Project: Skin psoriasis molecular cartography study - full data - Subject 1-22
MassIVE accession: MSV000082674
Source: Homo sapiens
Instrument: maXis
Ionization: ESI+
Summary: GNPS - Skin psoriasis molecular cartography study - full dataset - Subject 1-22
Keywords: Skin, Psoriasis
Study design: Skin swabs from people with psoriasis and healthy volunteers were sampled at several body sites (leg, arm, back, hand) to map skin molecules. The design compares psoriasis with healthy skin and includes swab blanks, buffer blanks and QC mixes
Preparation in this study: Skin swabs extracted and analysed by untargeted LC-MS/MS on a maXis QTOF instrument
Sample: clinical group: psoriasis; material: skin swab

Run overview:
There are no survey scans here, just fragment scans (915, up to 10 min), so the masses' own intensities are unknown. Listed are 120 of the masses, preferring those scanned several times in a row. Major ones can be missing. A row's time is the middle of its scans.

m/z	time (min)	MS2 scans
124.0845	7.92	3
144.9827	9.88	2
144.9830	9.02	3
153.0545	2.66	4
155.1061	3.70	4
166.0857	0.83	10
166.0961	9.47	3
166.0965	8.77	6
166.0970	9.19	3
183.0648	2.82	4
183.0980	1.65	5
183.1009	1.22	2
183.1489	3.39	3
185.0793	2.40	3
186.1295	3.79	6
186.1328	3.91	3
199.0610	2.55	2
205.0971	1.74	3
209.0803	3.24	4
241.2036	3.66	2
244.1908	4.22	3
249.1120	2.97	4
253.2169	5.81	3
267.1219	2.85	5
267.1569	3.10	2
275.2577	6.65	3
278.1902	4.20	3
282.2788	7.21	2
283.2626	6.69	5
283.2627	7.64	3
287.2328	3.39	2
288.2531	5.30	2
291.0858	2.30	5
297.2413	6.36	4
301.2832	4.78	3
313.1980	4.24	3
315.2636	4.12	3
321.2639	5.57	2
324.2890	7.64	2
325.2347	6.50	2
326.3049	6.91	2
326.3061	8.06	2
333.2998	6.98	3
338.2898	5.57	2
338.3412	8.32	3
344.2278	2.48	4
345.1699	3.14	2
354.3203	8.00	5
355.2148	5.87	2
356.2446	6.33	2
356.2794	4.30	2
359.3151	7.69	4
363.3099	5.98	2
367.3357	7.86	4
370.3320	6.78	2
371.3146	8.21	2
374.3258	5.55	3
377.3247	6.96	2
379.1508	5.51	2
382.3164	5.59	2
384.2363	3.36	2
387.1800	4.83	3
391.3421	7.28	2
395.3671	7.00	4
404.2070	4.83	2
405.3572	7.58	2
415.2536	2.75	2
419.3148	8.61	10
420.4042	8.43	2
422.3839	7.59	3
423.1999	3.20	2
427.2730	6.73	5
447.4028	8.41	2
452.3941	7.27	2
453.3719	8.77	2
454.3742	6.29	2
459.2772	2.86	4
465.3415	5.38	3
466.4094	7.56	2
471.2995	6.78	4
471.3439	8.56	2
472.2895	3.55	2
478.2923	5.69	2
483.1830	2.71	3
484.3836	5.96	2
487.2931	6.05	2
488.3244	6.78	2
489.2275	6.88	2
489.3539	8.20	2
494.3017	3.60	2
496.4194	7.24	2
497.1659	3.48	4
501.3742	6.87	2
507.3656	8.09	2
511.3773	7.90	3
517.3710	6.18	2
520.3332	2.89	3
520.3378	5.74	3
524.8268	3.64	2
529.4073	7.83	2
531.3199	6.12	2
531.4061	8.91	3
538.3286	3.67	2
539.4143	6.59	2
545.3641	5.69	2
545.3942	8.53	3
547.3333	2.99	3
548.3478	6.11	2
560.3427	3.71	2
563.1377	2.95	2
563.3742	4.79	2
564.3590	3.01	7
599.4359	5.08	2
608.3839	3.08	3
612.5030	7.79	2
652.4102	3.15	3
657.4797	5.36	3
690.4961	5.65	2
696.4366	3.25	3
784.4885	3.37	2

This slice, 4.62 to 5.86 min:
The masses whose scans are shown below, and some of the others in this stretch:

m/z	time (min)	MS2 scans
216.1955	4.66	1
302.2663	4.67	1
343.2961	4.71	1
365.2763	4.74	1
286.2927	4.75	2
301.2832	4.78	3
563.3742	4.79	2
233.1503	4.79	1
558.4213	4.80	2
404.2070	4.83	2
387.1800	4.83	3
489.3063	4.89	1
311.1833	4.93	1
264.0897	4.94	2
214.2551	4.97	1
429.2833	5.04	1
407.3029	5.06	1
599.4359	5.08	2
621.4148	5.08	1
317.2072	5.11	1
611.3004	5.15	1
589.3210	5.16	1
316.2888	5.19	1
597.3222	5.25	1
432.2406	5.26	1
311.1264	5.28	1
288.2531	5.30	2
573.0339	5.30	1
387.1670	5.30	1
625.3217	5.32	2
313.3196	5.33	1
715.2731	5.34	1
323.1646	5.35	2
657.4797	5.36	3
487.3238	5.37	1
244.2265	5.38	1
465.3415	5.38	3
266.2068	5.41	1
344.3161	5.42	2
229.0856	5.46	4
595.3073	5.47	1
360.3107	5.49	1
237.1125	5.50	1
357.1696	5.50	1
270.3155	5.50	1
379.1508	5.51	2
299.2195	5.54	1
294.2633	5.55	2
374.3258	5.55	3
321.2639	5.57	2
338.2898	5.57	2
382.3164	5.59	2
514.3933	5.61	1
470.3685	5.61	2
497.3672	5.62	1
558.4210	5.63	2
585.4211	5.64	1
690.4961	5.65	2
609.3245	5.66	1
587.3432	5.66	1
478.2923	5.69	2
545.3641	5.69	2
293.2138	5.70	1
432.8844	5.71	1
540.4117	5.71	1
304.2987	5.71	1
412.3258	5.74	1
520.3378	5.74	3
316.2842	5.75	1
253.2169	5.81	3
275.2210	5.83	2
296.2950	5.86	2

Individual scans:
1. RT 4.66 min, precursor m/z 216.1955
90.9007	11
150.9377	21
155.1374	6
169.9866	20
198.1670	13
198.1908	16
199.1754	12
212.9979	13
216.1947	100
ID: Tentative composition C12H26NO2+.

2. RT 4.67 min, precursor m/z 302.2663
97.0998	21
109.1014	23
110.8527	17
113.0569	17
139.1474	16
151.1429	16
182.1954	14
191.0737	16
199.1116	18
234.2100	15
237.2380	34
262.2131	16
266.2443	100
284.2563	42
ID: Tentative composition C17H36NO3+. A better scan would help confirm this.

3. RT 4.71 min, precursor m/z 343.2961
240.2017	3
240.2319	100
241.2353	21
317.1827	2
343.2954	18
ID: The ion is C19H39N2O3+. (p = 1.00). Likely class: Carboxylic acids and derivatives.
Annotated peaks:
- 343.2954: C19H39N2O3+ (precursor)
- 240.2319: C15H30NO+

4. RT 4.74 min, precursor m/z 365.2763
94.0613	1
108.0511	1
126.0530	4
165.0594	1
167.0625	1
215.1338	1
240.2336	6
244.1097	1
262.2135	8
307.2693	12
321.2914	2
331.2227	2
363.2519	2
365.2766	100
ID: Tentatively Lauramidopropyl betaine, CCCCCCCCCCCC(=O)NCCC[N+](C)(C)CC(=O)[O-] or a related isomer (C19H38N2O3, [M+Na]+). (p = 0.58). Likely class: Carboxylic acids and derivatives.
Annotated peaks:
- 365.2766: C19H38N2NaO3+ (precursor)
- 307.2693: C17H36N2NaO+
- 262.2135: C15H29NNaO+
- 240.2336: C15H30NO+
- 126.0530: C4H9NNaO2+

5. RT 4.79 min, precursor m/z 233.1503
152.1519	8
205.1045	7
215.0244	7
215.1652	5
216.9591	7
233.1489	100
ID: Tentative composition C10H21N2O4+. A better scan would help confirm this.

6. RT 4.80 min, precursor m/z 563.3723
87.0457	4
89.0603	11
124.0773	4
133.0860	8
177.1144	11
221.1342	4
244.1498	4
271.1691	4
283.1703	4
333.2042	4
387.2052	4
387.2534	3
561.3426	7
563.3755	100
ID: Tentative composition C27H56NaO10+. This ion alone may not settle the call.

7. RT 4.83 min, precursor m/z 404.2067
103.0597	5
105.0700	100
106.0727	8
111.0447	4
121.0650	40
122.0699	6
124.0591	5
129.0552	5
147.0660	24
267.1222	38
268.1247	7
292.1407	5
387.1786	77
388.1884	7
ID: Likely formula C22H26O6 ([M+NH4]+, ion C22H30NO6+). (p = 0.95).
Annotated peaks:
- 387.1786: C22H27O6+
- 267.1222: C14H19O5+
- 147.0660: C6H11O4+
- 129.0552: C6H9O3+
- 121.0650: C8H9O+
- 111.0447: C6H7O2+
- 105.0700: C8H9+
Candidates for C22H26O6 [M+NH4]+, with the chance of each:
- Cc1ccc(C2OC3COC(c4ccc(C)cc4)OC3C(C(O)CO)O2)cc1 (47%)
- Cc1cccc(C2OC3COC(c4cccc(C)c4)OC3C(C(O)CO)O2)c1 (6%)
- Cc1ccccc1C1OC2COC(c3ccccc3C)OC2C(C(O)CO)O1 (5%)
- Cc1ccc(C2OCC(C3OC(c4ccc(C)cc4)OC3C(O)CO)O2)cc1 (4%)
- not listed (38%)

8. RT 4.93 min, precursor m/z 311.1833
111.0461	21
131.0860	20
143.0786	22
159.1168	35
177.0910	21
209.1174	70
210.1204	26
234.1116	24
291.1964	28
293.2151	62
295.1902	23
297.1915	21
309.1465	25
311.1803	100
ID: Fragments with one fitting formula: 159.1168 C12H15+, 131.0860 C10H11+.

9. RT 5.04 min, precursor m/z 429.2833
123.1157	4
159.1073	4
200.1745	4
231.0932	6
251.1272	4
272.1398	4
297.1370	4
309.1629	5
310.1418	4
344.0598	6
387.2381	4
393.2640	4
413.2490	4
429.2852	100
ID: Tentative composition C21H42NaO7+. This ion alone may not settle the call.

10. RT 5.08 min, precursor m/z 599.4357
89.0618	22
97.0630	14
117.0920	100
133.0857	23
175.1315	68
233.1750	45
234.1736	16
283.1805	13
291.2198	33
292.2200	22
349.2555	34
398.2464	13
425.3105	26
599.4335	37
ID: Tentatively PPG (10), CC(O)COC(C)COC(C)COC(C)COC(C)COC(C)COC(C)COC(C)COC(C)COC(C)CO (C30H62O11, [M+H]+). (p = 0.60). Likely class: Organooxygen compounds.
Annotated peaks:
- 599.4335: C30H63O11+ (precursor)
- 425.3105: C21H45O8+
- 349.2555: C18H37O6+
- 292.2200: C22H28+•
- 233.1750: C12H25O4+
- 175.1315: C9H19O3+
- 133.0857: C6H13O3+
- 117.0920: C6H13O2+
Candidates for C30H62O11 [M+H]+, with the chance of each:
- PPG (10), CC(O)COC(C)COC(C)COC(C)COC(C)COC(C)COC(C)COC(C)COC(C)COC(C)CO (60%)
- CC(O)COC(C)COC(C)COC(C)COC(C)COCC(C)OCC(C)OCC(C)OCC(C)OCC(C)O (16%)
- not listed (24%)

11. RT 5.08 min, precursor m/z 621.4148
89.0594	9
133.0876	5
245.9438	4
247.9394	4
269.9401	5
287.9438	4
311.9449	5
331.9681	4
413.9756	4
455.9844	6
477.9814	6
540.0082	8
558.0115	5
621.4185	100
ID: Comes out with scan 10, and together they fit one molecule, C30H62O11, as [M+H]+ there and [M+Na]+ here. So this ion is probably C30H62NaO11+.

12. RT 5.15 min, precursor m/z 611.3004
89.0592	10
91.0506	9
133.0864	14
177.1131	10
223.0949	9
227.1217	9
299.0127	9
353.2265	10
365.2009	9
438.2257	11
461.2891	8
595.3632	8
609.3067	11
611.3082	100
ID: Tentative composition C29H48NaO12+. A better scan would help confirm this.

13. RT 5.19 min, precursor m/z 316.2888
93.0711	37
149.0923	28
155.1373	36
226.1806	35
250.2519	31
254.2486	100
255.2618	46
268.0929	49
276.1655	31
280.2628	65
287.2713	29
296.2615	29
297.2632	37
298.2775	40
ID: Losses from the precursor: H2O to 298.2775.

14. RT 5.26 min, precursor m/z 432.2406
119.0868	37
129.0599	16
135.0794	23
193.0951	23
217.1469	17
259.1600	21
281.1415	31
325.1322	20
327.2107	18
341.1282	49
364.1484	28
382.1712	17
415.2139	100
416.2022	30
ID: Tentative composition C24H34NO6+. A better scan would help confirm this. Some main peaks are unassigned, so the spectrum may be mixed.

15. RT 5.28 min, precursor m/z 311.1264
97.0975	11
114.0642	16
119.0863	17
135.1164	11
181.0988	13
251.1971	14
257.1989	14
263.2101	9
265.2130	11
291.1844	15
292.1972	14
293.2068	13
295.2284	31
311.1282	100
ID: Fragments with one fitting formula: 135.1164 C10H15+, 119.0863 C9H11+.

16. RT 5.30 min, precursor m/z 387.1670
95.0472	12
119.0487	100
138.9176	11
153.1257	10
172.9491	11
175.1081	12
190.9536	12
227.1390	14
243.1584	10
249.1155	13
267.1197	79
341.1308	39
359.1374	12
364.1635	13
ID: Losses from the precursor: C2H4 to 359.1374.

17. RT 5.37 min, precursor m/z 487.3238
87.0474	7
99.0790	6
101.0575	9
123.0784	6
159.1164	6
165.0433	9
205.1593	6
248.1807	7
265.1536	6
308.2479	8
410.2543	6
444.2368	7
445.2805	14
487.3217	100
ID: Tentative composition C24H48NaO8+. This ion alone may not settle the call.

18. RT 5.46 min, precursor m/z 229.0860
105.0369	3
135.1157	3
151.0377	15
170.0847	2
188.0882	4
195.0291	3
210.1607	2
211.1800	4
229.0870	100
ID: Tentatively oxybenzone, COc1ccc(C(=O)c2ccccc2)c(O)c1 (C14H12O3, [M+H]+).

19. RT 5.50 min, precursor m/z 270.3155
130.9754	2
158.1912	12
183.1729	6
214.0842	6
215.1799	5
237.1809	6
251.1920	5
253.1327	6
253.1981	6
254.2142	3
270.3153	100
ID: The ion is C18H40N+.

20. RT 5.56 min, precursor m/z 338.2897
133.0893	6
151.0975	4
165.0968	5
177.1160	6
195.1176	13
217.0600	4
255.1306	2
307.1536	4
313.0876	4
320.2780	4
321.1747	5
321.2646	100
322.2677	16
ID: Likely formula C17H36O5 ([M+NH4]+, ion C17H40NO5+). (p = 0.96). Likely class: Organooxygen compounds.
Annotated peaks:
- 321.2646: C17H37O5+
- 320.2780: C17H38NO4+
- 151.0975: C6H15O4+
Candidates for C17H36O5 [M+NH4]+, with the chance of each:
- 2-[2-[2-(2-nonoxyethoxy)ethoxy]ethoxy]ethanol, CCCCCCCCCOCCOCCOCCOCCO (16%)
- 2-[2-[2-[2-(7-methyloctoxy)ethoxy]ethoxy]ethoxy]ethanol, CC(C)CCCCCCOCCOCCOCCOCCO (6%)
- not listed (78%)

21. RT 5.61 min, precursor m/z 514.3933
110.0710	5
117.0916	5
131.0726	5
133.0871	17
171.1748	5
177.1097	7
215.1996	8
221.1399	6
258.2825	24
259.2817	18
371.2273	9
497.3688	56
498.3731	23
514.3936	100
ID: Tentative composition C25H56NO9+. A better scan would help confirm this.

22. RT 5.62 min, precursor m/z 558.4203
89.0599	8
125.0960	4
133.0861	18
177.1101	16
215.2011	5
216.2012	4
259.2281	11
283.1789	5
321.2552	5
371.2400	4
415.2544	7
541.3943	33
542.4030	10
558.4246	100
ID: Tentative composition C27H60NO10+. (p = 0.62).
Annotated peaks:
- 558.4246: C27H60NO10+ (precursor)
- 541.3943: C27H57O10+
- 415.2544: C18H39O10+
- 283.1789: C15H25NO4+•
- 259.2281: C15H31O3+
- 215.2011: C13H27O2+
- 133.0861: C6H13O3+
- 125.0960: C8H13O+
- 89.0599: C4H9O2+

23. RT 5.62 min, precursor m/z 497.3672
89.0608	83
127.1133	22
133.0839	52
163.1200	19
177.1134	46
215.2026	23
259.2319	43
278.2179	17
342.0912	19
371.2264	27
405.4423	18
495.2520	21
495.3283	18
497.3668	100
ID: Tentative composition C25H53O9+. Some main peaks are unassigned, so the spectrum may be mixed.

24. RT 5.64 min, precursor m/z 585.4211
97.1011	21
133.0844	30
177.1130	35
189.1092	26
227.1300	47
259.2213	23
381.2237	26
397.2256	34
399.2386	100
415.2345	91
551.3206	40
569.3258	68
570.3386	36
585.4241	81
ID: Fragments with one fitting formula: 97.1011 C7H13+.

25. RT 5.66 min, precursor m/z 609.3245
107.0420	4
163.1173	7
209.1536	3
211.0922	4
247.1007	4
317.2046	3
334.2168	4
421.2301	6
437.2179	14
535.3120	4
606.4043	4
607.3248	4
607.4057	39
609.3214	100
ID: Tentative composition C30H50NaO11+. This ion alone may not settle the call.

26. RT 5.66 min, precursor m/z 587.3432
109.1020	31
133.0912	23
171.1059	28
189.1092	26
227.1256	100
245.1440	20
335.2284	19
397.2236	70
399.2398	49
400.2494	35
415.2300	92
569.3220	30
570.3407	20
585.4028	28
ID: Tentative composition C30H51O11+. Some main peaks are unassigned, so the spectrum may be mixed.

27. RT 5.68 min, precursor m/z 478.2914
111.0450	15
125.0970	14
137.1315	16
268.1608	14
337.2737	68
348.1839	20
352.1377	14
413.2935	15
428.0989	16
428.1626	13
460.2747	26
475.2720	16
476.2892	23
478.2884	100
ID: Fragments are those of a lysophosphatidylethanolamine. Mass fits LPE 18:2, C23H44NO7P, as [M+H]+.
Annotated peaks:
- 478.2884: C23H45NO7P+ (precursor)
- 348.1839: C20H29O3P+•
- 337.2737: C21H37O3+
- 137.1315: C10H17+
- 125.0970: C8H13O+
- 111.0450: C6H7O2+

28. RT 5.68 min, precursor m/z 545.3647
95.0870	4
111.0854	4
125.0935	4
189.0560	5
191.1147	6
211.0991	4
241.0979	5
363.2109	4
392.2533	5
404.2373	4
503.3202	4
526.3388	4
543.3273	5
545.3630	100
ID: Tentative composition C27H54NaO9+. This ion alone may not settle the call.

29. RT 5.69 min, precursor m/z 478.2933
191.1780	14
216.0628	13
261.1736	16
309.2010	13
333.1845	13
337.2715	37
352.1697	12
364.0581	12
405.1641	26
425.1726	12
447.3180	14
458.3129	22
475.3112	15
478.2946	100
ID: Level 3: LPE 18:2 | C23H44NO7P | [M+H]+.
Annotated peaks:
- 478.2946: C23H45NO7P+ (precursor)
- 337.2715: C21H37O3+
- 333.1845: C16H30O5P+
- 261.1736: C16H23NO2+•
- 216.0628: C5H15NO6P+
- 191.1780: C14H23+

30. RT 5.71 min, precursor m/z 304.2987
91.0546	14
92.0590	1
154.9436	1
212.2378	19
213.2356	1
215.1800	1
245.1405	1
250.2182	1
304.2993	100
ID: Benzododecinium, CCCCCCCCCCCC[N+](C)(C)Cc1ccccc1 or a close isomer (C21H38N, [M]+). (p = 0.96). Likely class: Benzene and substituted derivatives.
Annotated peaks:
- 304.2993: C21H38N+ (precursor)
- 212.2378: C14H30N+
- 91.0546: C7H7+

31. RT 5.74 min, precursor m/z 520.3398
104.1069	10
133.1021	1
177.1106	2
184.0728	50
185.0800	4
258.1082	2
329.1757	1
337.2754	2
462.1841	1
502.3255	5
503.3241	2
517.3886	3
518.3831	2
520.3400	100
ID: Fragments are those of a lysophosphatidylcholine. Mass fits LPC 18:2, C26H50NO7P, as [M+H]+.
Annotated peaks:
- 520.3400: C26H51NO7P+ (precursor)
- 502.3255: C26H49NO6P+
- 258.1082: C8H21NO6P+
- 185.0800: C9H13O4+
- 184.0728: C5H15NO4P+
- 104.1069: C5H14NO+

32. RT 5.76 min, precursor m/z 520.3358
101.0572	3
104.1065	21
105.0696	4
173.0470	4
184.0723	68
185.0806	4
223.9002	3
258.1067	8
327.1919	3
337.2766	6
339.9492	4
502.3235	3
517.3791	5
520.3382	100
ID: Likely formula C26H50NO7P ([M+H]+, ion C26H51NO7P+). (p = 0.91). Likely class: Glycerophospholipids.
Annotated peaks:
- 520.3382: C26H51NO7P+ (precursor)
- 327.1919: C14H32O6P+
- 185.0806: C9H13O4+
- 184.0723: C5H15NO4P+
- 105.0696: C8H9+
- 104.1065: C5H14NO+

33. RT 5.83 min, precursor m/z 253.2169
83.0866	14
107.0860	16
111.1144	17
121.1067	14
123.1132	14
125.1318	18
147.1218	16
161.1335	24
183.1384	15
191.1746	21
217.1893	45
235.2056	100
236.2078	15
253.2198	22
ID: The ion is C16H29O2+.

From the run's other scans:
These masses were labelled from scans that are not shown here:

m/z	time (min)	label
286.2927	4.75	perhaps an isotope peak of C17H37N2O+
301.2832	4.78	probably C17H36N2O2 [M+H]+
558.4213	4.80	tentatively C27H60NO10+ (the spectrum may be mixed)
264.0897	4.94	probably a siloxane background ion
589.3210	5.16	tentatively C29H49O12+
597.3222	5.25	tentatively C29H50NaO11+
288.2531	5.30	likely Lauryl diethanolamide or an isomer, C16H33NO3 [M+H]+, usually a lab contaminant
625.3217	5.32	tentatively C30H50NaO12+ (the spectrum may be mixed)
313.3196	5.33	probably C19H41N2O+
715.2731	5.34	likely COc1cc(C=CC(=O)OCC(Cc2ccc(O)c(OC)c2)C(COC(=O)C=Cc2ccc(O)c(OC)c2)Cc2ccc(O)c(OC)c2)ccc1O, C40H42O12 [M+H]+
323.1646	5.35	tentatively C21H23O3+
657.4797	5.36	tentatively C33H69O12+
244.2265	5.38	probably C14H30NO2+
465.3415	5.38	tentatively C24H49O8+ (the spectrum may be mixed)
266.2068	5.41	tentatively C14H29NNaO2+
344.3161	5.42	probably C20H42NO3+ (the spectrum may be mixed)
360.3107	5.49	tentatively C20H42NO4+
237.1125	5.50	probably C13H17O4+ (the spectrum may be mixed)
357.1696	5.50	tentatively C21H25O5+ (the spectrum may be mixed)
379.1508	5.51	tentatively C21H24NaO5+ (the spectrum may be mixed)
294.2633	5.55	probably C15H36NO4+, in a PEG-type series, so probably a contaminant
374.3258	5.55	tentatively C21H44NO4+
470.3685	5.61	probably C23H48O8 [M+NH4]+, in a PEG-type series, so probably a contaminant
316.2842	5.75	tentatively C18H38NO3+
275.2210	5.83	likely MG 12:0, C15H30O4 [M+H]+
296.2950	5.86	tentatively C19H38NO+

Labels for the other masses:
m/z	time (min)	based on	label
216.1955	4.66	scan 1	tentatively C12H26NO2+
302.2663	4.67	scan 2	tentatively C17H36NO3+
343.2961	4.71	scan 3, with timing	probably [M+H]+ of the molecule that gives 365.2763 (tentatively Lauramidopropyl betaine or an isomer), usually a lab contaminant
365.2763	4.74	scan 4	tentatively Lauramidopropyl betaine or an isomer, C19H38N2O3 [M+Na]+, usually a lab contaminant
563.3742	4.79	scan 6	tentatively C27H56NaO10+
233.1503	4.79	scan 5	tentatively C10H21N2O4+
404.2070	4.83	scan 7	probably C22H26O6 [M+NH4]+
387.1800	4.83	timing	probably [M+H]+ of the molecule that gives 404.2070 (C22H26O6)
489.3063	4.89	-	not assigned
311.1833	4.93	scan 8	not assigned
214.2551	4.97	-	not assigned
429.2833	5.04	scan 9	tentatively C21H42NaO7+
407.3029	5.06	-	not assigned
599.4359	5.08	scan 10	tentatively PPG (10), C30H62O11 [M+H]+, usually a lab contaminant
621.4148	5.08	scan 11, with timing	probably [M+Na]+ of the molecule that gives 599.4359 (tentatively PPG (10)), usually a lab contaminant
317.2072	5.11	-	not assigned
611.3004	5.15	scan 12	tentatively C29H48NaO12+
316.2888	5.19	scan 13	not assigned
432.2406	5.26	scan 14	tentatively C24H34NO6+ (the spectrum may be mixed)
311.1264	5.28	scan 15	not assigned
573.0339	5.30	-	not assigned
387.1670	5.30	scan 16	not assigned
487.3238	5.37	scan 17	tentatively C24H48NaO8+
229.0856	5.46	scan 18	tentatively oxybenzone, C14H12O3 [M+H]+
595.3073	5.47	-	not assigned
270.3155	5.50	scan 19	probably C18H40N+
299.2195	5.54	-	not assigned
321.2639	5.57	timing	probably [M+H]+ of the molecule that gives 338.2898 (C17H36O5), in a PEG-type series, so probably a contaminant
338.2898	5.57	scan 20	probably C17H36O5 [M+NH4]+, in a PEG-type series, so probably a contaminant
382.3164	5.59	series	likely a PEG-type polymer or detergent, one of a series with steps of C2H4O
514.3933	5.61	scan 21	tentatively C25H56NO9+, in a PEG-type series, so probably a contaminant
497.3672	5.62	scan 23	tentatively C25H53O9+ (the spectrum may be mixed)
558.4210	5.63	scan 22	tentatively C27H60NO10+, in a PEG-type series, so probably a contaminant
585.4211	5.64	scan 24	not assigned
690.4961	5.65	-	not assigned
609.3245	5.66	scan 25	tentatively C30H50NaO11+
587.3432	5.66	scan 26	tentatively C30H51O11+ (the spectrum may be mixed)
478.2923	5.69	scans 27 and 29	LPE 18:2, C23H44NO7P [M+H]+
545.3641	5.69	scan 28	tentatively C27H54NaO9+
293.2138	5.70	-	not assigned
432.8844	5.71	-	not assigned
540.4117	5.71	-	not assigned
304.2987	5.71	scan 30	Benzododecinium or an isomer, C21H38N [M]+, usually a lab contaminant
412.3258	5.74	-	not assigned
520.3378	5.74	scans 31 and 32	LPC 18:2, C26H50NO7P [M+H]+
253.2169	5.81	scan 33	probably C16H29O2+

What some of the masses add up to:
- At 4.74 min, 2 masses probably come from one molecule, tentatively Lauramidopropyl betaine or an isomer (C19H38N2O3), usually a lab contaminant: 365.2763 [M+Na]+ and 343.2961 [M+H]+.
- At 4.83 min, 2 masses probably come from one molecule, C22H26O6: 404.2070 [M+NH4]+ and 387.1800 [M+H]+.
- At 5.08 min, 2 masses probably come from one molecule, tentatively PPG (10) (C30H62O11), usually a lab contaminant: 599.4359 [M+H]+ and 621.4148 [M+Na]+.
- At 5.57 min, 2 masses probably come from one molecule, C17H36O5, in a PEG-type series, so probably a contaminant: 338.2898 [M+NH4]+ and 321.2639 [M+H]+.